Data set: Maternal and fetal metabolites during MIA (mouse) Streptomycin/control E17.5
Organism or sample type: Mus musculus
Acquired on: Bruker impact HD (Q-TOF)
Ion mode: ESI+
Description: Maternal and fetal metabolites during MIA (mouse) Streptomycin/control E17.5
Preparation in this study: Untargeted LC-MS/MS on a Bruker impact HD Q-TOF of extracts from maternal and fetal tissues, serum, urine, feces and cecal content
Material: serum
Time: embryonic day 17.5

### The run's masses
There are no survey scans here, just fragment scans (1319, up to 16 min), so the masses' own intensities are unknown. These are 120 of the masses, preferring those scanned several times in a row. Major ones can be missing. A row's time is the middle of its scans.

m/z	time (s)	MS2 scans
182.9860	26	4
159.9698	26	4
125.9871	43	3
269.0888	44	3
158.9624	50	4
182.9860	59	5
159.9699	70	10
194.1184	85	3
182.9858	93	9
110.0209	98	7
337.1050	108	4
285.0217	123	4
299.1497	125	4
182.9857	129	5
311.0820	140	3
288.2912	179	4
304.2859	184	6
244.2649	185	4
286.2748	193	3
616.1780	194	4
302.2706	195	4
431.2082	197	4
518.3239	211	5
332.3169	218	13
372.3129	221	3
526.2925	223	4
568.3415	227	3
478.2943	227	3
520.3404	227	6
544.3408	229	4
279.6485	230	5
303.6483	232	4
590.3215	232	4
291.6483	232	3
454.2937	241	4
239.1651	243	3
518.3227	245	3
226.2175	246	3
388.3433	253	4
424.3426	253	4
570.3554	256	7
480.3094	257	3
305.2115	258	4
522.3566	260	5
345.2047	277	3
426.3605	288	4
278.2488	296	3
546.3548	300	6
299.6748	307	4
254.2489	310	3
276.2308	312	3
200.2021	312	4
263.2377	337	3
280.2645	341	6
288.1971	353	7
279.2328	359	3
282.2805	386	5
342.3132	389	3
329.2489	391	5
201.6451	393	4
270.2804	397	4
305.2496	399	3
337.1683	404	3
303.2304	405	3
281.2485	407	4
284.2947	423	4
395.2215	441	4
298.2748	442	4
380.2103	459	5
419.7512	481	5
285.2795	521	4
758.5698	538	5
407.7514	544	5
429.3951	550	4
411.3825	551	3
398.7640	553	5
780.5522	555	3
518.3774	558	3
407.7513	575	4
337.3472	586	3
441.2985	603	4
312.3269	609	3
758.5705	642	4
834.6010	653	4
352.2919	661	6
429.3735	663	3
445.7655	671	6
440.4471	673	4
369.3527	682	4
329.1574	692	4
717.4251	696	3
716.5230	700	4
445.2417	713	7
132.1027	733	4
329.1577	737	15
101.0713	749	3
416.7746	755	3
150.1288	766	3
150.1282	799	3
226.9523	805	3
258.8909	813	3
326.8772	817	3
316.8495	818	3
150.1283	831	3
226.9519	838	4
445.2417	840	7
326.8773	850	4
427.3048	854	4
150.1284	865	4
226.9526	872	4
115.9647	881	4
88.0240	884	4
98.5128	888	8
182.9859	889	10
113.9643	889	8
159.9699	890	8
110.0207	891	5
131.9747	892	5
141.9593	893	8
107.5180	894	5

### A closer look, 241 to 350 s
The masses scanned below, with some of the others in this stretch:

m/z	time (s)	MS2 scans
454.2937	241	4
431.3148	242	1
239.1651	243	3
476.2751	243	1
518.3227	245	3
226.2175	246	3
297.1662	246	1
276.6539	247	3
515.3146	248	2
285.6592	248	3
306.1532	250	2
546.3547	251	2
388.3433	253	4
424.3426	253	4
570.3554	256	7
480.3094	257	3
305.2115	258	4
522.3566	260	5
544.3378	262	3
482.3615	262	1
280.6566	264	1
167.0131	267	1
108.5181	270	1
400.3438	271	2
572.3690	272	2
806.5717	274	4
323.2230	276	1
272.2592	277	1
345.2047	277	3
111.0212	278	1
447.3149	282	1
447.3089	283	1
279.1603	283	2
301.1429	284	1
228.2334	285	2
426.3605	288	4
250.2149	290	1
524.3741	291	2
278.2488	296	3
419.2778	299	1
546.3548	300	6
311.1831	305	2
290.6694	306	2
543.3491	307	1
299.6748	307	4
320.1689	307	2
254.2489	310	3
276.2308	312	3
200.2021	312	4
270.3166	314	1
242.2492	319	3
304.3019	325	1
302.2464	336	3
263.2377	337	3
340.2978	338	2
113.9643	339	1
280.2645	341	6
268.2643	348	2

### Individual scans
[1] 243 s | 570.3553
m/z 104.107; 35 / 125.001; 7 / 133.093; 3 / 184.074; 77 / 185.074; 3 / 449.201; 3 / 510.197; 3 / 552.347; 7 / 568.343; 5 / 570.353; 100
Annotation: [M+H]+ of LPC 22:5, C30H52NO7P (rule-based lipid annotation). The chain is known only by its carbons and double bonds.
Peak assignments:
104.107: C5H14NO+
125.001: C2H6O4P+
184.074: C5H15NO4P+
552.347: C30H51NO6P+ (loss of H2O)
570.353: precursor

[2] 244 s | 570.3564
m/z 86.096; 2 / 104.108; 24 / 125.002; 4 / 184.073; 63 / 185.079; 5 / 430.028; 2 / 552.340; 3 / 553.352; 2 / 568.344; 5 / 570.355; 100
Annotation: [M+H]+ of LPC 22:5, C30H52NO7P (rule-based lipid annotation).
Peak assignments:
104.108: C5H14NO+
184.073: C5H15NO4P+
570.355: precursor

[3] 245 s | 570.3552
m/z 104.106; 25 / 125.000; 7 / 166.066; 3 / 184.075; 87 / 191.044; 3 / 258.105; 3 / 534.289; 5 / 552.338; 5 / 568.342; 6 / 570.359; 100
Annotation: lysophosphatidylcholine; LPC 22:5; C30H52NO7P; [M+H]+.
Peak assignments:
104.106: C5H14NO+
125.000: C2H6O4P+
570.359: precursor

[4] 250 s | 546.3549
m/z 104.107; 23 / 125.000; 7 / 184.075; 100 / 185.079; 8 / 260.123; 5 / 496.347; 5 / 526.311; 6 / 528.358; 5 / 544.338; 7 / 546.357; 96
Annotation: LPC 20:3, C28H52NO7P, [M+H]+; lysophosphatidylcholine by its class-specific fragments. The chain is known only by its carbons and double bonds.
Peak assignments:
104.107: C5H14NO+
125.000: C2H6O4P+
546.357: precursor

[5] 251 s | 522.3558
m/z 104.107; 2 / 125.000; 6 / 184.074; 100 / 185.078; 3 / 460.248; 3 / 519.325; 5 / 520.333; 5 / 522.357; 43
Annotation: Lipid: LPC 18:1 (C26H52NO7P, [M+H]+).
Peak assignments:
125.000: C2H6O4P+
184.074: C5H15NO4P+
522.357: precursor

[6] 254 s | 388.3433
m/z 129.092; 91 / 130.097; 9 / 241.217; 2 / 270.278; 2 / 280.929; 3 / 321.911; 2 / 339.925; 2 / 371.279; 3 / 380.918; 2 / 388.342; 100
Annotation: Tentative composition C22H46NO4+. This scan alone may not settle the call. (p = 0.70).
Peak assignments:
129.092: C7H13O2+
388.342: precursor

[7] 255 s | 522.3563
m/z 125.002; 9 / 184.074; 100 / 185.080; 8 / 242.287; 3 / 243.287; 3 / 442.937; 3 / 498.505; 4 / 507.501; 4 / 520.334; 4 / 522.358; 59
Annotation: Ion formula C26H53NO7P+; adduct and structure open. (p = 1.00). Likely class: Glycerophospholipids.
Peak assignments:
184.074: C5H15NO4P+
522.358: precursor

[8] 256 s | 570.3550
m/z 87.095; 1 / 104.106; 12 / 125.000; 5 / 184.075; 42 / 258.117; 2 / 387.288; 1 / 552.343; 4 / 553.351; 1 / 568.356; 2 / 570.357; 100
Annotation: Fragments are those of a lysophosphatidylcholine. Mass fits LPC 22:5, C30H52NO7P, as [M+H]+.
Peak assignments:
104.106: C5H14NO+
125.000: C2H6O4P+
552.343: C30H51NO6P+ (loss of H2O)
570.357: precursor

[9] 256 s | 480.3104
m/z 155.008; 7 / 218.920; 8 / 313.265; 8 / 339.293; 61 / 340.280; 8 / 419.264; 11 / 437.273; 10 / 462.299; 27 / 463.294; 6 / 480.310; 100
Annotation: [M+H]+ of LPE 18:1, C23H46NO7P (rule-based lipid annotation).
Peak assignments:
339.293: C21H39O3+
462.299: C23H45NO6P+ (loss of H2O)
480.310: precursor

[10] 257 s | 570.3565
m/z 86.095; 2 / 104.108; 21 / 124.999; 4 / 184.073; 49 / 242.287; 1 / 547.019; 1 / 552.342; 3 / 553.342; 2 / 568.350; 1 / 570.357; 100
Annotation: [M+H]+ of LPC 22:5, C30H52NO7P (rule-based lipid annotation).
Peak assignments:
86.095: C5H12N+
104.108: C5H14NO+
124.999: C2H6O4P+
184.073: C5H15NO4P+
552.342: C30H51NO6P+ (loss of H2O)
570.357: precursor

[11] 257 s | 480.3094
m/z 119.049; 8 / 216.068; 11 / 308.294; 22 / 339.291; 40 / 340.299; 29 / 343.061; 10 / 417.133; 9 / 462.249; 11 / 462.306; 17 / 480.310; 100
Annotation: LPE 18:1, C23H46NO7P, [M+H]+; lysophosphatidylethanolamine by its class-specific fragments.
Peak assignments:
119.049: C8H7O+
308.294: C20H38NO+
339.291: C21H39O3+
480.310: precursor

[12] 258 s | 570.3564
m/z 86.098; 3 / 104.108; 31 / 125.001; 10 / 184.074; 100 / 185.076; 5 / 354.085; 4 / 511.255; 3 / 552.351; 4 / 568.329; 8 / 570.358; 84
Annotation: [M+H]+ of LPC 22:5, C30H52NO7P (rule-based lipid annotation).
Peak assignments:
104.108: C5H14NO+
125.001: C2H6O4P+
184.074: C5H15NO4P+
570.358: precursor

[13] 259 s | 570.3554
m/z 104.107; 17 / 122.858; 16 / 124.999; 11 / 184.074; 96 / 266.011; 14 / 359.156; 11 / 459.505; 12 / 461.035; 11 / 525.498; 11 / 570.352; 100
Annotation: lysophosphatidylcholine; LPC 22:5; C30H52NO7P; [M+H]+.
Peak assignments:
104.107: C5H14NO+
124.999: C2H6O4P+
184.074: C5H15NO4P+
570.352: precursor

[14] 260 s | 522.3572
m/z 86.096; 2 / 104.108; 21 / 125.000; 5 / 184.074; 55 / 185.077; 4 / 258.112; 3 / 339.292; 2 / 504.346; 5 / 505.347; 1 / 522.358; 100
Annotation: Fragments are those of a lysophosphatidylcholine. Mass fits LPC 18:1, C26H52NO7P, as [M+H]+.
Peak assignments:
104.108: C5H14NO+
125.000: C2H6O4P+
184.074: C5H15NO4P+
339.292: C21H39O3+
504.346: C26H51NO6P+ (loss of H2O)
522.358: precursor

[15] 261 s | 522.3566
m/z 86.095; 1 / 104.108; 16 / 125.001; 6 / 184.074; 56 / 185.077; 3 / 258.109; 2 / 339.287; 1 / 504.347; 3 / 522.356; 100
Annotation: Lipid: LPC 18:1 (C26H52NO7P, [M+H]+).
Peak assignments:
104.108: C5H14NO+
125.001: C2H6O4P+
184.074: C5H15NO4P+
504.347: C26H51NO6P+ (loss of H2O)
522.356: precursor

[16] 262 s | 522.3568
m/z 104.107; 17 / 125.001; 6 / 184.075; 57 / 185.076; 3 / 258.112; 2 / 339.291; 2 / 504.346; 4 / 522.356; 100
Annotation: lysophosphatidylcholine; LPC 18:1; C26H52NO7P; [M+H]+.
Peak assignments:
104.107: C5H14NO+
125.001: C2H6O4P+
504.346: C26H51NO6P+ (loss of H2O)
522.356: precursor

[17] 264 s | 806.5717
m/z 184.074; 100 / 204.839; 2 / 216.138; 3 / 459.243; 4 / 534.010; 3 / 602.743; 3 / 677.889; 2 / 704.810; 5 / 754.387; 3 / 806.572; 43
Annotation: Fragments are those of a phosphatidylcholine. Mass fits PC 38:6, C46H80NO8P, as [M+H]+.
Peak assignments:
184.074: C5H15NO4P+
806.572: precursor

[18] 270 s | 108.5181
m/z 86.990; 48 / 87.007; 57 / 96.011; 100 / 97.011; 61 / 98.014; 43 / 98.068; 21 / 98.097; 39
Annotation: No confident match or formula.

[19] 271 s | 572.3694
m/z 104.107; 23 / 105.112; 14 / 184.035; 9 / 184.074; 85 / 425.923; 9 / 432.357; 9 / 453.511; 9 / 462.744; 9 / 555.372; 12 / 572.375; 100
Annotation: [M+H]+ of LPC 22:4, C30H54NO7P (rule-based lipid annotation).
Peak assignments:
104.107: C5H14NO+
184.074: C5H15NO4P+
572.375: precursor

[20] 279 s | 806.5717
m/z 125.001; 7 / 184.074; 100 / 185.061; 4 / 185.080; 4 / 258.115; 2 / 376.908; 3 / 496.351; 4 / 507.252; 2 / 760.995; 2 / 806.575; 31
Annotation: [M+H]+ of PC 38:6, C46H80NO8P (rule-based lipid annotation).
Peak assignments:
125.001: C2H6O4P+
184.074: C5H15NO4P+
806.575: precursor

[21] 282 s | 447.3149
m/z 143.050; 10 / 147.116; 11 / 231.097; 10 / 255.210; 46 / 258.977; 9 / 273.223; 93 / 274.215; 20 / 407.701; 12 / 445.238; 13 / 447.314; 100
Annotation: No confident match or formula.

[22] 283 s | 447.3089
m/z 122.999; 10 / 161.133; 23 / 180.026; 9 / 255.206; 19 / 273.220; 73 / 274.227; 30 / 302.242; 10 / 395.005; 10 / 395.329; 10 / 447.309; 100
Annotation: Tentative composition C27H43O5+.

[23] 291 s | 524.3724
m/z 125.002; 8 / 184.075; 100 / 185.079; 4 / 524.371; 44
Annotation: Ion formula C26H55NO7P+; adduct and structure open. (p = 1.00) Likely class: Glycerophospholipids.

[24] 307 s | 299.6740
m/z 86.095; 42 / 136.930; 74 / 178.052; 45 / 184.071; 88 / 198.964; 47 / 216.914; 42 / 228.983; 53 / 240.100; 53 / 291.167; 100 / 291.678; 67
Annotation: No annotation.

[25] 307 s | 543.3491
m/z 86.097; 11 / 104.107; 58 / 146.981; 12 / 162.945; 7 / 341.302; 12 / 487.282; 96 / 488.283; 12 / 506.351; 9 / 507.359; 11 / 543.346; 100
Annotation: Not annotated.

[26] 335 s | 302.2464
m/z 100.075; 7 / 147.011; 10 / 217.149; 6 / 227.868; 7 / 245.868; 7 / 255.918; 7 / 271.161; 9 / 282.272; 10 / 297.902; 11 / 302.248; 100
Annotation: Tentative composition C18H33NNaO+. This ion alone may not settle the call.

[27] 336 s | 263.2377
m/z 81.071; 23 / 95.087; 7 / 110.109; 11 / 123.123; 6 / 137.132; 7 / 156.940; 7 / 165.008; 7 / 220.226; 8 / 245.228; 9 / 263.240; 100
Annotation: Ion formula C18H31O+; adduct and structure open.

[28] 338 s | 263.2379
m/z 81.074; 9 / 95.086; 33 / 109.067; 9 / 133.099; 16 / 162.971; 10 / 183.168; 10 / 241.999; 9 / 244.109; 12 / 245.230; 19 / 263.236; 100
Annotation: Ion formula C18H31O+; adduct and structure open.

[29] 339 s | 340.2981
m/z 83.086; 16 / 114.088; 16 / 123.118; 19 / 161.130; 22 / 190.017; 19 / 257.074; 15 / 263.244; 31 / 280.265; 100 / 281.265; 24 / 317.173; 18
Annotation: Unknown.

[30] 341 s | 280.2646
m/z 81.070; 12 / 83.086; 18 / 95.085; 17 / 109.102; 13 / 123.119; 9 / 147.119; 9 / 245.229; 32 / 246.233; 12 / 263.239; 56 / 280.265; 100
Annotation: A weak lead: FA 18:2 amide, C18H33NO, [M+H]+. (p = 0.67).
Peak assignments:
81.070: C6H9+
83.086: C6H11+
95.085: C7H11+
109.102: C8H13+
245.229: C18H29+ (loss of H2O + NH3)
263.239: C18H31O+ (loss of NH3)
280.265: precursor

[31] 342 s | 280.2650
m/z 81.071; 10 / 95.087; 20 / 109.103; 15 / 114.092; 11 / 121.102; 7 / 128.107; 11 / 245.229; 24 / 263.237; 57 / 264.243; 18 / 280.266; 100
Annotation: Likely the lipid FA 18:2 amide (C18H33NO, [M+H]+). (p = 0.74).
Peak assignments:
81.071: C6H9+
95.087: C7H11+
109.103: C8H13+
114.092: C6H12NO+
121.102: C9H13+
128.107: C7H14NO+
263.237: C18H31O+ (loss of NH3)
280.266: precursor

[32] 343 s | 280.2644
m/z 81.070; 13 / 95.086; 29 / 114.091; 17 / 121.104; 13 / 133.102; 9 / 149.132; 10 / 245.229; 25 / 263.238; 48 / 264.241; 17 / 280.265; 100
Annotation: Likely the lipid FA 18:2 amide (C18H33NO, [M+H]+). (p = 0.71).
Peak assignments:
81.070: C6H9+
95.086: C7H11+
114.091: C6H12NO+
133.102: C10H13+
149.132: C11H17+
263.238: C18H31O+ (loss of NH3)
280.265: precursor

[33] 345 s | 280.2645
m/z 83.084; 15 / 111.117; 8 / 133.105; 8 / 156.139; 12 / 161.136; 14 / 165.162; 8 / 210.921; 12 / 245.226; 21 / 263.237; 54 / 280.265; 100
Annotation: A weak lead: FA 18:2 amide, C18H33NO, [M+H]+. (p = 0.58).
Peak assignments:
111.117: C8H15+
156.139: C9H18NO+
245.226: C18H29+ (loss of H2O + NH3)
263.237: C18H31O+ (loss of NH3)
280.265: precursor

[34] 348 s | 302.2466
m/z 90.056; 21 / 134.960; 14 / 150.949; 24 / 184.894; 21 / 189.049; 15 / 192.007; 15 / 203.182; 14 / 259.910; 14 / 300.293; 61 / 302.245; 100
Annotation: Elutes with scan 31, and together they fit one molecule, C18H33NO, as [M+H]+ there and [M+Na]+ here. That would make the ion C18H33NNaO+.

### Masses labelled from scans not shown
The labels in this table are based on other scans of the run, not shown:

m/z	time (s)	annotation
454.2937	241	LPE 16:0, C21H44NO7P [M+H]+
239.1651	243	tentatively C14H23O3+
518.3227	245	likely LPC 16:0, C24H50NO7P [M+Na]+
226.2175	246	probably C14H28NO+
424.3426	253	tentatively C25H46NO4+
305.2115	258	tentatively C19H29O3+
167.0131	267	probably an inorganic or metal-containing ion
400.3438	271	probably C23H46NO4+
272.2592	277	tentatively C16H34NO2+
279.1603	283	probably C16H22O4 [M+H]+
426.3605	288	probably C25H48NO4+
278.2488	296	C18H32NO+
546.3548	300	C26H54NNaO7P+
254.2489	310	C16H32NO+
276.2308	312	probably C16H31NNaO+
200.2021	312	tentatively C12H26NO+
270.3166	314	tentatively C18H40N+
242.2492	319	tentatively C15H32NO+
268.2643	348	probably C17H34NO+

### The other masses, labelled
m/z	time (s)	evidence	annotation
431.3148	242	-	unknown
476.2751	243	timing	probably [M+Na]+ of the molecule that gives 454.2937 (LPE 16:0)
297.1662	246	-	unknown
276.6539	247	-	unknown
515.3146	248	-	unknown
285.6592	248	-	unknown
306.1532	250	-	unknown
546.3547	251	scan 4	LPC 20:3, C28H52NO7P [M+H]+
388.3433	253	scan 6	tentatively C22H46NO4+
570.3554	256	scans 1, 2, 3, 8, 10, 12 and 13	LPC 22:5, C30H52NO7P [M+H]+
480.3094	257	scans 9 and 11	LPE 18:1, C23H46NO7P [M+H]+
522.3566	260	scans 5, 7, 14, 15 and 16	LPC 18:1, C26H52NO7P [M+H]+
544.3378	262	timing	probably [M+Na]+ of the molecule that gives 522.3566 (LPC 18:1)
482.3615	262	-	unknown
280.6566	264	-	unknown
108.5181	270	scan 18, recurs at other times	unknown (perhaps background, or a peak's tail)
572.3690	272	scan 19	LPC 22:4, C30H54NO7P [M+H]+
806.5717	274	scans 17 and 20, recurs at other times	PC 38:6, C46H80NO8P [M+H]+ (perhaps background, or a peak's tail)
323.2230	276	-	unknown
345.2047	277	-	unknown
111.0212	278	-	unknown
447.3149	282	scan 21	unknown
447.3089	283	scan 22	tentatively C27H43O5+
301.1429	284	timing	probably [M+Na]+ of the molecule that gives 279.1603 (C16H22O4)
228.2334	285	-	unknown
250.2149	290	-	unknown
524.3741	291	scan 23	C26H55NO7P+
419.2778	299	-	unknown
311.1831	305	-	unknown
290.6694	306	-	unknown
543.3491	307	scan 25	unknown
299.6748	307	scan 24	unknown
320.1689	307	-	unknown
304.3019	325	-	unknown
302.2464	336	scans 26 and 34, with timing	probably [M+Na]+ of the molecule that gives 280.2645 (likely FA 18:2 amide)
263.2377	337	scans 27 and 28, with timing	probably [M+H-NH3]+ of the molecule that gives 280.2645 (likely FA 18:2 amide)
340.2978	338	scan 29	unknown
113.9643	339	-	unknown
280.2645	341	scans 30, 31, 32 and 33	likely FA 18:2 amide, C18H33NO [M+H]+

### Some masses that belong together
- At 241 s, 2 masses probably come from one molecule, LPE 16:0 (C21H44NO7P): 454.2937 [M+H]+ and 476.2751 [M+Na]+.
- At 260 s, 2 masses probably come from one molecule, LPC 18:1 (C26H52NO7P): 522.3566 [M+H]+ and 544.3378 [M+Na]+.
- At 283 s, 2 masses probably come from one molecule, C16H22O4: 279.1603 [M+H]+ and 301.1429 [M+Na]+.
- At 341 s, 3 masses probably come from one molecule, likely FA 18:2 amide (C18H33NO): 280.2645 [M+H]+, 302.2464 [M+Na]+ and 263.2377 [M+H-NH3]+.